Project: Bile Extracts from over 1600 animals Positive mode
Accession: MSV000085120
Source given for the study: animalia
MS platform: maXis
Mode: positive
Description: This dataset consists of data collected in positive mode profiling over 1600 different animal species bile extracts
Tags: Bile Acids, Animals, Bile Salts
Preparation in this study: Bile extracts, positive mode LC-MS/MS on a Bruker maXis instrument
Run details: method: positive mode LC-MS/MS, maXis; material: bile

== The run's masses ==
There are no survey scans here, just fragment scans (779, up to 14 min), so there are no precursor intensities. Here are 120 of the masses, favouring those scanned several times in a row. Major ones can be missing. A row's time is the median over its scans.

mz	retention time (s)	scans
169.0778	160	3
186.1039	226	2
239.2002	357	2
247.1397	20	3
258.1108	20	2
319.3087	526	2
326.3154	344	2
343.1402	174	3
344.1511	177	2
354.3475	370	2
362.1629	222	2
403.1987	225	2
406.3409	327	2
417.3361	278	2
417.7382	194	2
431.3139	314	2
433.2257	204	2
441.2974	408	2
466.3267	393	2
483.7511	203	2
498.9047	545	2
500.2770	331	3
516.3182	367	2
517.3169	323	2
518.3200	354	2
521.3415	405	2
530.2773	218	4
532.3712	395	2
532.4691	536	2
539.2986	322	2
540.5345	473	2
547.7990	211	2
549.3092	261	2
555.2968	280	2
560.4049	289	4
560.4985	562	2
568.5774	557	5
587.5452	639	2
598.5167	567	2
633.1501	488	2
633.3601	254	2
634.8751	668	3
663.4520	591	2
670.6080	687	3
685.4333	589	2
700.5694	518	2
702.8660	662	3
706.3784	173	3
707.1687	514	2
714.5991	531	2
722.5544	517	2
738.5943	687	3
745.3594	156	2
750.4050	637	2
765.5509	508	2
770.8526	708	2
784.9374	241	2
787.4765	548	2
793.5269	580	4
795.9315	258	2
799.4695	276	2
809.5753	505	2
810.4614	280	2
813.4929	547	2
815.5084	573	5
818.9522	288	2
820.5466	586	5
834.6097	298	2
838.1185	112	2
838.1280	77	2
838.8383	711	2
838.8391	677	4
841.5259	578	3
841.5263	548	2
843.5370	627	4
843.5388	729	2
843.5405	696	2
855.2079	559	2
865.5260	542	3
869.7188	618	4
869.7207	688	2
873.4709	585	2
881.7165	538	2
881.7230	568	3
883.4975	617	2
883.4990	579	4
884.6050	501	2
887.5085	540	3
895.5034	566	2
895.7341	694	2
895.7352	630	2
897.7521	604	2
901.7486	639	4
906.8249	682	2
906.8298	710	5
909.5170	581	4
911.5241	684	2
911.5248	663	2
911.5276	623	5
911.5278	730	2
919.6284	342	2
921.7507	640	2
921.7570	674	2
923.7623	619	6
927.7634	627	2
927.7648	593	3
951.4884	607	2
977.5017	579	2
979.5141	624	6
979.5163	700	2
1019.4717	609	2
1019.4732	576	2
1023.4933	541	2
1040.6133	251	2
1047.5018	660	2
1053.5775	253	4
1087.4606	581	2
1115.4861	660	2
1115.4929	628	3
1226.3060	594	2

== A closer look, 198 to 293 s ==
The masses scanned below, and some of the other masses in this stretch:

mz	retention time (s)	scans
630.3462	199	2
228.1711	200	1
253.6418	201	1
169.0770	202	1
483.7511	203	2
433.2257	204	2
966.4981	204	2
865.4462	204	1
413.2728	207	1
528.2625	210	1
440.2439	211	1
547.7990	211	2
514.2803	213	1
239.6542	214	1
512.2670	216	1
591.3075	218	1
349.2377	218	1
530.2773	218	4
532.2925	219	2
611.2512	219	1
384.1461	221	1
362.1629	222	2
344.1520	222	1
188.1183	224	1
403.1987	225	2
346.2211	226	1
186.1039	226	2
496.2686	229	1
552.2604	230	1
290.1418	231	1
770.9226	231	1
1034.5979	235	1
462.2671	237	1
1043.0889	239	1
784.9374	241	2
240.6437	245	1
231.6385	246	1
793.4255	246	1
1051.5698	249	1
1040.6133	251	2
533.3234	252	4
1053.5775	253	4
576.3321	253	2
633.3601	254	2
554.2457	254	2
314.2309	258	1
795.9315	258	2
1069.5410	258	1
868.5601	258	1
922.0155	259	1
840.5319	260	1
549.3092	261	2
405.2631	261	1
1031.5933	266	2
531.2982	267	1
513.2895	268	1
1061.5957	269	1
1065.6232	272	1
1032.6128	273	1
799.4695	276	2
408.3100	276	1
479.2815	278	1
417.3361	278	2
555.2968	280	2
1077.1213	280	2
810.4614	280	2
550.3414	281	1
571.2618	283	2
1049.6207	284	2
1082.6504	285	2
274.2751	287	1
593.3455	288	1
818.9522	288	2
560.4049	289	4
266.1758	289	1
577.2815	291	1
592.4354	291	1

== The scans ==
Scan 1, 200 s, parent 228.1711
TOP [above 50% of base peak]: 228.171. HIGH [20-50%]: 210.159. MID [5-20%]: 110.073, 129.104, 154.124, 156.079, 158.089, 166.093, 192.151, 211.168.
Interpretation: Losses from the precursor: H2O to 210.159, 2 H2O to 192.151.

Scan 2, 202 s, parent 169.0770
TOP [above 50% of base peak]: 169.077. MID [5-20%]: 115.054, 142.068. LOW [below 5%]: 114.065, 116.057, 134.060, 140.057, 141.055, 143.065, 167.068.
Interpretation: [M+H]+ of C11H8N2; best candidate, uncertain: Norharman, c1ccc2c(c1)[nH]c1cnccc12. A better scan would help confirm this. Confidence 0.58.
Possible structures for C11H8N2 [M+H]+ (probability): Norharman, c1ccc2c(c1)[nH]c1cnccc12, p=58%; Carboline, c1ccc2c(c1)[nH]c1ncccc12, p=4%; something else, p=38%
Annotated peaks: 169.077 = C11H9N2+ precursor; 115.054 = C9H7+

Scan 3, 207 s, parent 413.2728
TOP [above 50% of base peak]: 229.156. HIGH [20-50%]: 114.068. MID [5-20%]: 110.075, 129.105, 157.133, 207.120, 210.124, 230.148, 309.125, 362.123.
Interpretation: Best ion formula, uncertain: C20H37N4O5+. A better scan would help confirm this. Confidence 0.66.
Annotated peaks: 230.148 = C10H20N3O3+; 229.156 = C11H21N2O3+; 210.124 = C10H16N3O2+; 157.133 = C8H17N2O+

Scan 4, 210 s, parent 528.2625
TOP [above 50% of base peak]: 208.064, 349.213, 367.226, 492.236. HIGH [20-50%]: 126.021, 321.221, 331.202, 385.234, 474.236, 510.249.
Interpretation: Best ion formula, uncertain: C26H42NO8S+. Confidence 0.78.
Annotated peaks: 510.249 = C26H40NO7S+; 492.236 = C26H38NO6S+; 385.234 = C24H33O4+; 349.213 = C24H29O2+; 331.202 = C24H27O+; 208.064 = C7H14NO4S+; 126.021 = C2H8NO3S+

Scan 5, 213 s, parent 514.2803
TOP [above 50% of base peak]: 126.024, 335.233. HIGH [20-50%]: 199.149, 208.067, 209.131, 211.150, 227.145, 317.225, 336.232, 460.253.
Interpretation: Ion C26H44NO7S+, likely [M+H]+ of C26H43NO7S; structure open. Confidence 0.82. Class: Steroids and steroid derivatives.
Possible structures for C26H43NO7S [M+H]+ (probability): 7-oxo-taurodeoxycholate, CC(CCC(=O)NCCS(=O)(=O)O)C1CCC2C3C(=O)CC4CC(O)CCC4(C)C3CC(O)C12C, p=23%; something else, p=77%
Annotated peaks: 460.253 = C26H38NO4S+; 335.233 = C24H31O+; 317.225 = C24H29+; 209.131 = C16H17+

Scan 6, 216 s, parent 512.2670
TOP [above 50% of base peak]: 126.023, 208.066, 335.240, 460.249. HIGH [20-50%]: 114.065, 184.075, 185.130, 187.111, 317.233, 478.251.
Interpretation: Best ion formula, uncertain: C26H42NO7S+. Confidence 0.80.
Annotated peaks: 208.066 = C7H14NO4S+; 187.111 = C13H15O+; 184.075 = C12H10NO+; 126.023 = C2H8NO3S+

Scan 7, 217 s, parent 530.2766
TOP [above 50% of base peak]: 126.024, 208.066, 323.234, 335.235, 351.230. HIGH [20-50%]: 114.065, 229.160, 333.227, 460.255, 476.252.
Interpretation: Ion C26H44NO8S+, likely [M+H]+ of C26H43NO8S; structure open. A better scan would help confirm this. Confidence 0.85.
Annotated peaks: 351.230 = C24H31O2+; 335.235 = C24H31O+; 323.234 = C23H31O+

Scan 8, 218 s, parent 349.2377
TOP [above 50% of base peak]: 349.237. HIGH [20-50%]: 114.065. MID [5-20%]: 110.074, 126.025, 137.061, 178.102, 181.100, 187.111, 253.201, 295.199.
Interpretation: Best ion formula, uncertain: C21H33O4+. A better scan would help confirm this.

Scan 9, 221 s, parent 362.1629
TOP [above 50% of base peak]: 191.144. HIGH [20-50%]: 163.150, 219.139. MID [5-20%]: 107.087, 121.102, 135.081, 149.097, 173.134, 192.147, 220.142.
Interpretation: Best ion formula, uncertain: C16H28NO6S+. Confidence 0.73.
Annotated peaks: 191.144 = C13H19O+; 149.097 = C10H13O+; 135.081 = C9H11O+; 121.102 = C9H13+

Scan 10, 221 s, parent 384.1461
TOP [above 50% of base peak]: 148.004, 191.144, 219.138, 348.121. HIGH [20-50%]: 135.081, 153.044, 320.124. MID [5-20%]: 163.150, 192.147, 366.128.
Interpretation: Best ion formula, uncertain: C18H26NO6S+. A better scan would help confirm this. Confidence 0.84.
Annotated peaks: 219.138 = C14H19O2+; 191.144 = C13H19O+; 135.081 = C9H11O+

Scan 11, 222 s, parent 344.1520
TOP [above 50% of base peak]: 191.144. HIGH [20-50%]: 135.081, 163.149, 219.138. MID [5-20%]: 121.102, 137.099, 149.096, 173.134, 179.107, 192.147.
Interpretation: Best ion formula, uncertain: C16H26NO5S+. A better scan would help confirm this. Confidence 0.75.
Annotated peaks: 219.138 = C14H19O2+; 191.144 = C13H19O+; 179.107 = C11H15O2+; 163.149 = C12H19+; 149.096 = C10H13O+; 135.081 = C9H11O+; 121.102 = C9H13+

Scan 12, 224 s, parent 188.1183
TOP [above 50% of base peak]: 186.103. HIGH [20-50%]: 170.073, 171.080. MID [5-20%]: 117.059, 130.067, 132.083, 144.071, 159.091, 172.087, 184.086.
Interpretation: Ion C11H14N3+, likely [M+H]+ of C11H13N3; structure open.

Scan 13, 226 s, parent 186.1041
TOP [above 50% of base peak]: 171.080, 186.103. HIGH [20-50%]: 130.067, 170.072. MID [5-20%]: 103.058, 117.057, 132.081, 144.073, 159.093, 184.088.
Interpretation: Ion C11H12N3+, likely [M+H]+ of C11H11N3; structure open. Confidence 0.88.
Possible structures for C11H11N3 [M+H]+ (probability): N-methyl-5-phenylpyrimidin-2-amine, CNc1ncc(-c2ccccc2)cn1, p=38%; something else, p=62%
Annotated peaks: 186.103 = C11H12N3+ precursor; 170.072 = C10H8N3+; 159.093 = C10H11N2+; 132.081 = C9H10N+

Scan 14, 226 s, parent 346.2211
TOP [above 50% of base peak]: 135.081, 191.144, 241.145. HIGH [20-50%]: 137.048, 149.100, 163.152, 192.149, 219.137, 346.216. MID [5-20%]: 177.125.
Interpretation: Unassigned.

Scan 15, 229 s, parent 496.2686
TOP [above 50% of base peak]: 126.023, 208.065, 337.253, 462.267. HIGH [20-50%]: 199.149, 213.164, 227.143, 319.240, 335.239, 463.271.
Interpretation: Ion C26H42NO6S+, likely [M+H-H2O]+ of C26H43NO7S; structure open. Confidence 0.76. Class: Steroids and steroid derivatives.
Possible structures (probability): CC(CCC(=O)NCCS(=O)(=O)O)C1CCC2C3=CCC4CC(O)CCC4(C)C3=CC(O)C21C as [M+H]+ (in silico), p=10%; CC(CCC(=O)NCCS(=O)(=O)O)C1CCC2C3C(O)CC4CC(=O)CCC4(C)C3CC(O)C12C as [M+H-H2O]+, p=9%; something else, p=81%
Annotated peaks: 319.240 = C24H31+; 227.143 = C16H19O+; 213.164 = C16H21+; 208.065 = C7H14NO4S+; 199.149 = C15H19+; 126.023 = C2H8NO3S+

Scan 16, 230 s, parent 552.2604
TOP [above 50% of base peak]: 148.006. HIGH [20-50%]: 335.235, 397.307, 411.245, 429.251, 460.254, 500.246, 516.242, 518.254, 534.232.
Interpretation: Ion C26H43NNaO8S+, likely [M+Na]+ of C26H43NO8S; structure open. Confidence 0.87. Class: Steroids and steroid derivatives. This ion alone may not settle the call.
Annotated peaks: 460.254 = C26H38NO4S+; 411.245 = C24H36NaO4+; 397.307 = C25H42NaO2+; 148.006 = C4H6NO3S+

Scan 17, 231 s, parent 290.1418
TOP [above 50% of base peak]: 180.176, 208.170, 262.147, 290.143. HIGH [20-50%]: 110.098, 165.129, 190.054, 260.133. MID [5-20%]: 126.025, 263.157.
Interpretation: Losses from the precursor: CO to 262.147, CH2O to 260.133. Formula candidates: C13H24NO4S+, score 0.63. Top candidate: [M+H]+ of C13H23NO4S. If C13H24NO4S+: assigned product ions: 262.147 C12H24NO3S+, 260.133 C12H22NO3S+, 208.170 C13H22NO+, 190.054 C7H12NO3S+, 180.176 C12H22N+.

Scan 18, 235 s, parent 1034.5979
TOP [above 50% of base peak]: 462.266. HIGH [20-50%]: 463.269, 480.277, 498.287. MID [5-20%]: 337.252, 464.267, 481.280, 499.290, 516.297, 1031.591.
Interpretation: Ion C46H92N5O16S2+, likely [2M+NH4]+ of C23H44N2O8S; structure open. This ion alone may not settle the call. Confidence 0.77.

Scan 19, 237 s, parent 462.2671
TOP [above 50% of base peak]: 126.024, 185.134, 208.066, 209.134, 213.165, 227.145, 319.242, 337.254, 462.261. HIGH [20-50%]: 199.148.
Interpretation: Best ion formula, uncertain: C26H40NO4S+. Confidence 0.64.
Annotated peaks: 462.261 = C26H40NO4S+ precursor; 208.066 = C7H14NO4S+; 199.148 = C15H19+

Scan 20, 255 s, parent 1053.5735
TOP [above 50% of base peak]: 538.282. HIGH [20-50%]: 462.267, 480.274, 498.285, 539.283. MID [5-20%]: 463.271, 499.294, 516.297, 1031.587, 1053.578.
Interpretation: Ion formula C52H90N2NaO14S2+; adduct and structure open.

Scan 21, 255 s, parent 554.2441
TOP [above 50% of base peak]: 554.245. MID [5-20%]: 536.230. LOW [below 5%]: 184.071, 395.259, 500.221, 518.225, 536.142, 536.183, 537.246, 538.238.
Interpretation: Losses from the precursor: H2O to 536.230, 2 H2O to 518.225.

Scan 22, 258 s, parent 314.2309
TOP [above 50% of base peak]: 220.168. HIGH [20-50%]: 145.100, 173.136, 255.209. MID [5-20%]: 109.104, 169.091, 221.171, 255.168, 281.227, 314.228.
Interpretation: Best ion formula, uncertain: C17H32NO4+. A better scan would help confirm this. Some main peaks are unassigned, so the spectrum may be mixed.

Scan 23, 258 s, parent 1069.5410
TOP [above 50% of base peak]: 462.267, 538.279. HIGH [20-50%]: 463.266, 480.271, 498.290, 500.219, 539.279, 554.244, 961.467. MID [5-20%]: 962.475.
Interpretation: Best ion formula, uncertain: C52H90KN2O14S2+. This ion alone may not settle the call. Confidence 0.82.

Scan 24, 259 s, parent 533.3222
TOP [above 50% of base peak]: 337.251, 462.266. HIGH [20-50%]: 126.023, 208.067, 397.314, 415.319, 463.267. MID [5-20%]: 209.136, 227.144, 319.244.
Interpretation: Ion C26H49N2O7S+, likely [M+NH4]+ of C26H45NO7S; structure open. Confidence 0.78.
Possible structures for C26H45NO7S [M+NH4]+ (probability): CC(CCC(=O)NCCS(=O)(=O)O)C1CCC2C3(O)CCC4CC(O)CCC4(C)C3CC(O)C12C, p=4%; CC(CCC(=O)NCCS(=O)(=O)O)C1CCC2C3CC(O)C4CC(O)CCC4(C)C3CC(O)C12C, p=4%; CC1CC(O)CC2CC(O)C3C(CC(O)C4(C)C(C(C)CCC(=O)NCCS(=O)(=O)O)CCC34)C12, p=4%; something else, p=88%
Annotated peaks: 462.266 = C26H40NO4S+; 397.314 = C24H45O2S+; 209.136 = C13H21S+; 126.023 = C2H8NO3S+

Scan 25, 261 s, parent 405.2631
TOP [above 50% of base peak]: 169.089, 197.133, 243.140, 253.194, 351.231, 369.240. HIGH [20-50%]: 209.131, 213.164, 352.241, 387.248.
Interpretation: Ion C24H37O5+, likely [M+H]+ of C24H36O5; structure open. Confidence 0.75.
Possible structures for C24H36O5 [M+H]+ (probability): 3a-7,12-diketo-cholanic-acid, CC(CCC(=O)O)C1CCC2C3C(=O)CC4CC(O)CCC4(C)C3CC(=O)C12C, p=15%; 7beta-hydroxy-3,12-dioxo-5beta-cholan-24-oate, CC(CCC(=O)O)C1CCC2C3C(O)CC4CC(=O)CCC4(C)C3CC(=O)C12C, p=5%; CC(CCC(=O)O)C1CC(=O)C2=C3CCC4CC(O)CCC4(C)C3CC(O)C21C, p=4%; something else, p=76%
Annotated peaks: 387.248 = C24H35O4+; 369.240 = C24H33O3+; 351.231 = C24H31O2+; 253.194 = C19H25+; 243.140 = C16H19O2+; 213.164 = C16H21+; 209.131 = C16H17+; 197.133 = C15H17+

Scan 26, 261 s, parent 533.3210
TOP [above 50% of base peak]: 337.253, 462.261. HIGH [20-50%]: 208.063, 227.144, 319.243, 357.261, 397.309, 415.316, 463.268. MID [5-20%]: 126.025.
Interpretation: Tentatively Taurocholic acid, CC(CCC(=O)NCCS(=O)(=O)O)C1CCC2C3C(O)CC4CC(O)CCC4(C)C3CC(O)C12C or a related isomer (C26H45NO7S, [M+NH4]+). A better scan would help confirm this. Confidence 0.58.
Annotated peaks: 463.268 = C23H43O7S+; 415.316 = C22H43N2O5+; 208.063 = C7H14NO4S+

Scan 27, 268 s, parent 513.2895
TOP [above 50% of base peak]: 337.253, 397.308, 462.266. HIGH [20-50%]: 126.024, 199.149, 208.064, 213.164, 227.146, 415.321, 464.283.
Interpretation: Ion C27H45O7S+, likely [M+H-2H2O]+ of C27H48O9S; structure open. A better scan would help confirm this. Confidence 0.74.
Possible structures for C27H48O9S [M+H-2H2O]+ (probability): 5beta-scymnol sulfate, CC(CCC(O)C(CO)COS(=O)(=O)O)C1CCC2C3C(O)CC4CC(O)CCC4(C)C3CC(O)C12C, p=35%; something else, p=65%
Annotated peaks: 415.321 = C27H43O3+; 227.146 = C13H23OS+; 213.164 = C16H21+; 199.149 = C15H19+

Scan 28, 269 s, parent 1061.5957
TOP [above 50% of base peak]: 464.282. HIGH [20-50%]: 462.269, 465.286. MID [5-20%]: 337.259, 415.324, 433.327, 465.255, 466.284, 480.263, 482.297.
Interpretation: Best ion formula, uncertain: C54H93O16S2+. This ion alone may not settle the call. Confidence 0.81.
Annotated peaks: 433.327 = C27H45O4+

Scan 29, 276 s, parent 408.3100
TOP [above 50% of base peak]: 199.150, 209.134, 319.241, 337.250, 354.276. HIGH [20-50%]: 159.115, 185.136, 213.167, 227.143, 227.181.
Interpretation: Ion C24H42NO4+, likely [M+H]+ of C24H41NO4; structure open. Confidence 0.88. Class: Steroids and steroid derivatives.
Possible structures for C24H41NO4 [M+H]+ (probability): CC(CCC(N)=O)C1CCC2C3C(O)CC4CC(O)CCC4(C)C3CC(O)C12C, p=45%; CC(CCC(=O)O)C1CCC2C3C(O)CC4CC(N)CCC4(C)C3CC(O)C12C, p=5%; something else, p=50%
Annotated peaks: 354.276 = C24H36NO+; 337.250 = C24H33O+; 319.241 = C24H31+; 209.134 = C16H17+; 199.150 = C15H19+; 159.115 = C12H15+

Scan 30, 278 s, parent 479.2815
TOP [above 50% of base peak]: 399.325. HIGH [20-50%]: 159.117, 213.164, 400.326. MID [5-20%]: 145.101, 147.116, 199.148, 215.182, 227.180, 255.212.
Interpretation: Best ion formula, uncertain: C27H43O5S+. Confidence 0.69.
Annotated peaks: 399.325 = C27H43O2+; 215.182 = C13H27S+; 199.148 = C15H19+; 159.117 = C12H15+; 147.116 = C11H15+; 145.101 = C11H13+

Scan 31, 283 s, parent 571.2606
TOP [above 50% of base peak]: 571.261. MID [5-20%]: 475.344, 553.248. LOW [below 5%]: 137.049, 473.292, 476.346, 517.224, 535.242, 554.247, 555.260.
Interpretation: Losses from the precursor: H2O to 553.248, 2 H2O to 535.242.

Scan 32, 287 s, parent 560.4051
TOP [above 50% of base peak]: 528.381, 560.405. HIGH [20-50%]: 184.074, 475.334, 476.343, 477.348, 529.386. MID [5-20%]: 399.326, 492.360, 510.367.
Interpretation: Losses from the precursor: CH4O to 528.381. Formula candidates: C30H59NO6P+, score 0.28.

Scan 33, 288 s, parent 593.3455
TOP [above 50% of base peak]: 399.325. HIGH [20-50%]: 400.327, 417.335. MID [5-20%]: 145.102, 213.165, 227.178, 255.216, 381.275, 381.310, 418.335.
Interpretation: Unknown.

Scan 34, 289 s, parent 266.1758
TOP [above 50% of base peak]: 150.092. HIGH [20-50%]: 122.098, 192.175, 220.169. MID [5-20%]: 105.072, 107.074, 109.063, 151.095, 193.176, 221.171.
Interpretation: Ion C15H24NO3+, likely [M+H]+ of C15H23NO3; structure open. Confidence 0.87.
Annotated peaks: 220.169 = C14H22NO+; 192.175 = C13H22N+; 150.092 = C9H12NO+; 122.098 = C8H12N+; 109.063 = C7H9O+

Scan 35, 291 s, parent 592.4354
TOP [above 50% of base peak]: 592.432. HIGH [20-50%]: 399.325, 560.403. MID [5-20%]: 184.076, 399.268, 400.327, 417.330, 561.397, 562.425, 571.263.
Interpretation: Losses from the precursor: CH2O to 562.425, CH5N to 561.397.

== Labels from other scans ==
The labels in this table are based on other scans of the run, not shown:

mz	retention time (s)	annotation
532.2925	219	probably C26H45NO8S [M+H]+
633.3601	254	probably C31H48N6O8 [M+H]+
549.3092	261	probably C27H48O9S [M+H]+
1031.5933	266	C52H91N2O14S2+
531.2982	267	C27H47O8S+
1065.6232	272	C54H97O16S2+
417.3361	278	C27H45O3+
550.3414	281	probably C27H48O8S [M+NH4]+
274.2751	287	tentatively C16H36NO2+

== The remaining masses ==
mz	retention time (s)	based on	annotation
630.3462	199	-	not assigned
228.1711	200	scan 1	not assigned
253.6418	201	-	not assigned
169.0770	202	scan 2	tentatively Norharman, C11H8N2 [M+H]+
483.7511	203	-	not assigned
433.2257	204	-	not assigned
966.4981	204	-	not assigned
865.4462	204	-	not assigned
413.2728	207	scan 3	tentatively C20H37N4O5+
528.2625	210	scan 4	tentatively C26H42NO8S+
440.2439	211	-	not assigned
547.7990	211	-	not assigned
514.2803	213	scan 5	probably C26H43NO7S [M+H]+
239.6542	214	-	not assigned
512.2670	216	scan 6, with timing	probably [M+H-H2O]+ of the molecule that gives 530.2773 (C26H43NO8S)
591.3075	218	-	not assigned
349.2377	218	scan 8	tentatively C21H33O4+
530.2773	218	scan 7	probably C26H43NO8S [M+H]+
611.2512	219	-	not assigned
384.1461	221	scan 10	tentatively C18H26NO6S+
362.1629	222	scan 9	tentatively C16H28NO6S+
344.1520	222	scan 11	tentatively C16H26NO5S+
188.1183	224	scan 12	probably C11H13N3 [M+H]+
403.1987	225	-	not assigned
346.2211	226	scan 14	not assigned
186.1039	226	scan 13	probably C11H11N3 [M+H]+
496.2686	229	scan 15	probably C26H43NO7S [M+H-H2O]+
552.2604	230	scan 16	probably C26H43NO8S [M+Na]+
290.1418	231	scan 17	not assigned
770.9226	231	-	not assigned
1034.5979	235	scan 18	probably C23H44N2O8S [2M+NH4]+
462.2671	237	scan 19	tentatively C26H40NO4S+
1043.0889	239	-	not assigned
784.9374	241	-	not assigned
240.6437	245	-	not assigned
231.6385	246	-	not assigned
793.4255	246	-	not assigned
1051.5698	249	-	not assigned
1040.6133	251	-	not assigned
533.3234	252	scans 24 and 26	tentatively Taurocholic acid or an isomer, C26H45NO7S [M+NH4]+
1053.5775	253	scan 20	probably C52H90N2NaO14S2+
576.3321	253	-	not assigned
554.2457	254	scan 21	not assigned
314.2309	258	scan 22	tentatively C17H32NO4+ (the spectrum may be mixed)
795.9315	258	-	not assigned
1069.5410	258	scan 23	tentatively C52H90KN2O14S2+
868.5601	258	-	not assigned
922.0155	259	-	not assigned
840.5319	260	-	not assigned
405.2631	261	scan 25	probably C24H36O5 [M+H]+
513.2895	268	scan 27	probably C27H48O9S [M+H-2H2O]+
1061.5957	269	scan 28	tentatively C54H93O16S2+
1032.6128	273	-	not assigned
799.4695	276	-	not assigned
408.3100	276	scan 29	probably C24H41NO4 [M+H]+
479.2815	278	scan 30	tentatively C27H43O5S+
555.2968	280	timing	probably [M+Na]+ of the molecule that gives 550.3414 (C27H48O8S)
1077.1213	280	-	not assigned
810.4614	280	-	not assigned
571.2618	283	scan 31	not assigned
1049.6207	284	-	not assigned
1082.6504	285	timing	probably [2M+NH4]+ of the molecule that gives 550.3414 (C27H48O8S)
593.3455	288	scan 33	not assigned
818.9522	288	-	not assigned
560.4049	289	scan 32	not assigned
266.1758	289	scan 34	probably C15H23NO3 [M+H]+
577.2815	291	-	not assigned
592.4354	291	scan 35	not assigned

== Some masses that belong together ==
- At 218 s, 2 masses probably come from one molecule, C26H43NO8S: 530.2773 [M+H]+ and 512.2670 [M+H-H2O]+.
- At 281 s, 3 masses probably come from one molecule, C27H48O8S: 550.3414 [M+NH4]+, 555.2968 [M+Na]+ and 1082.6504 [2M+NH4]+.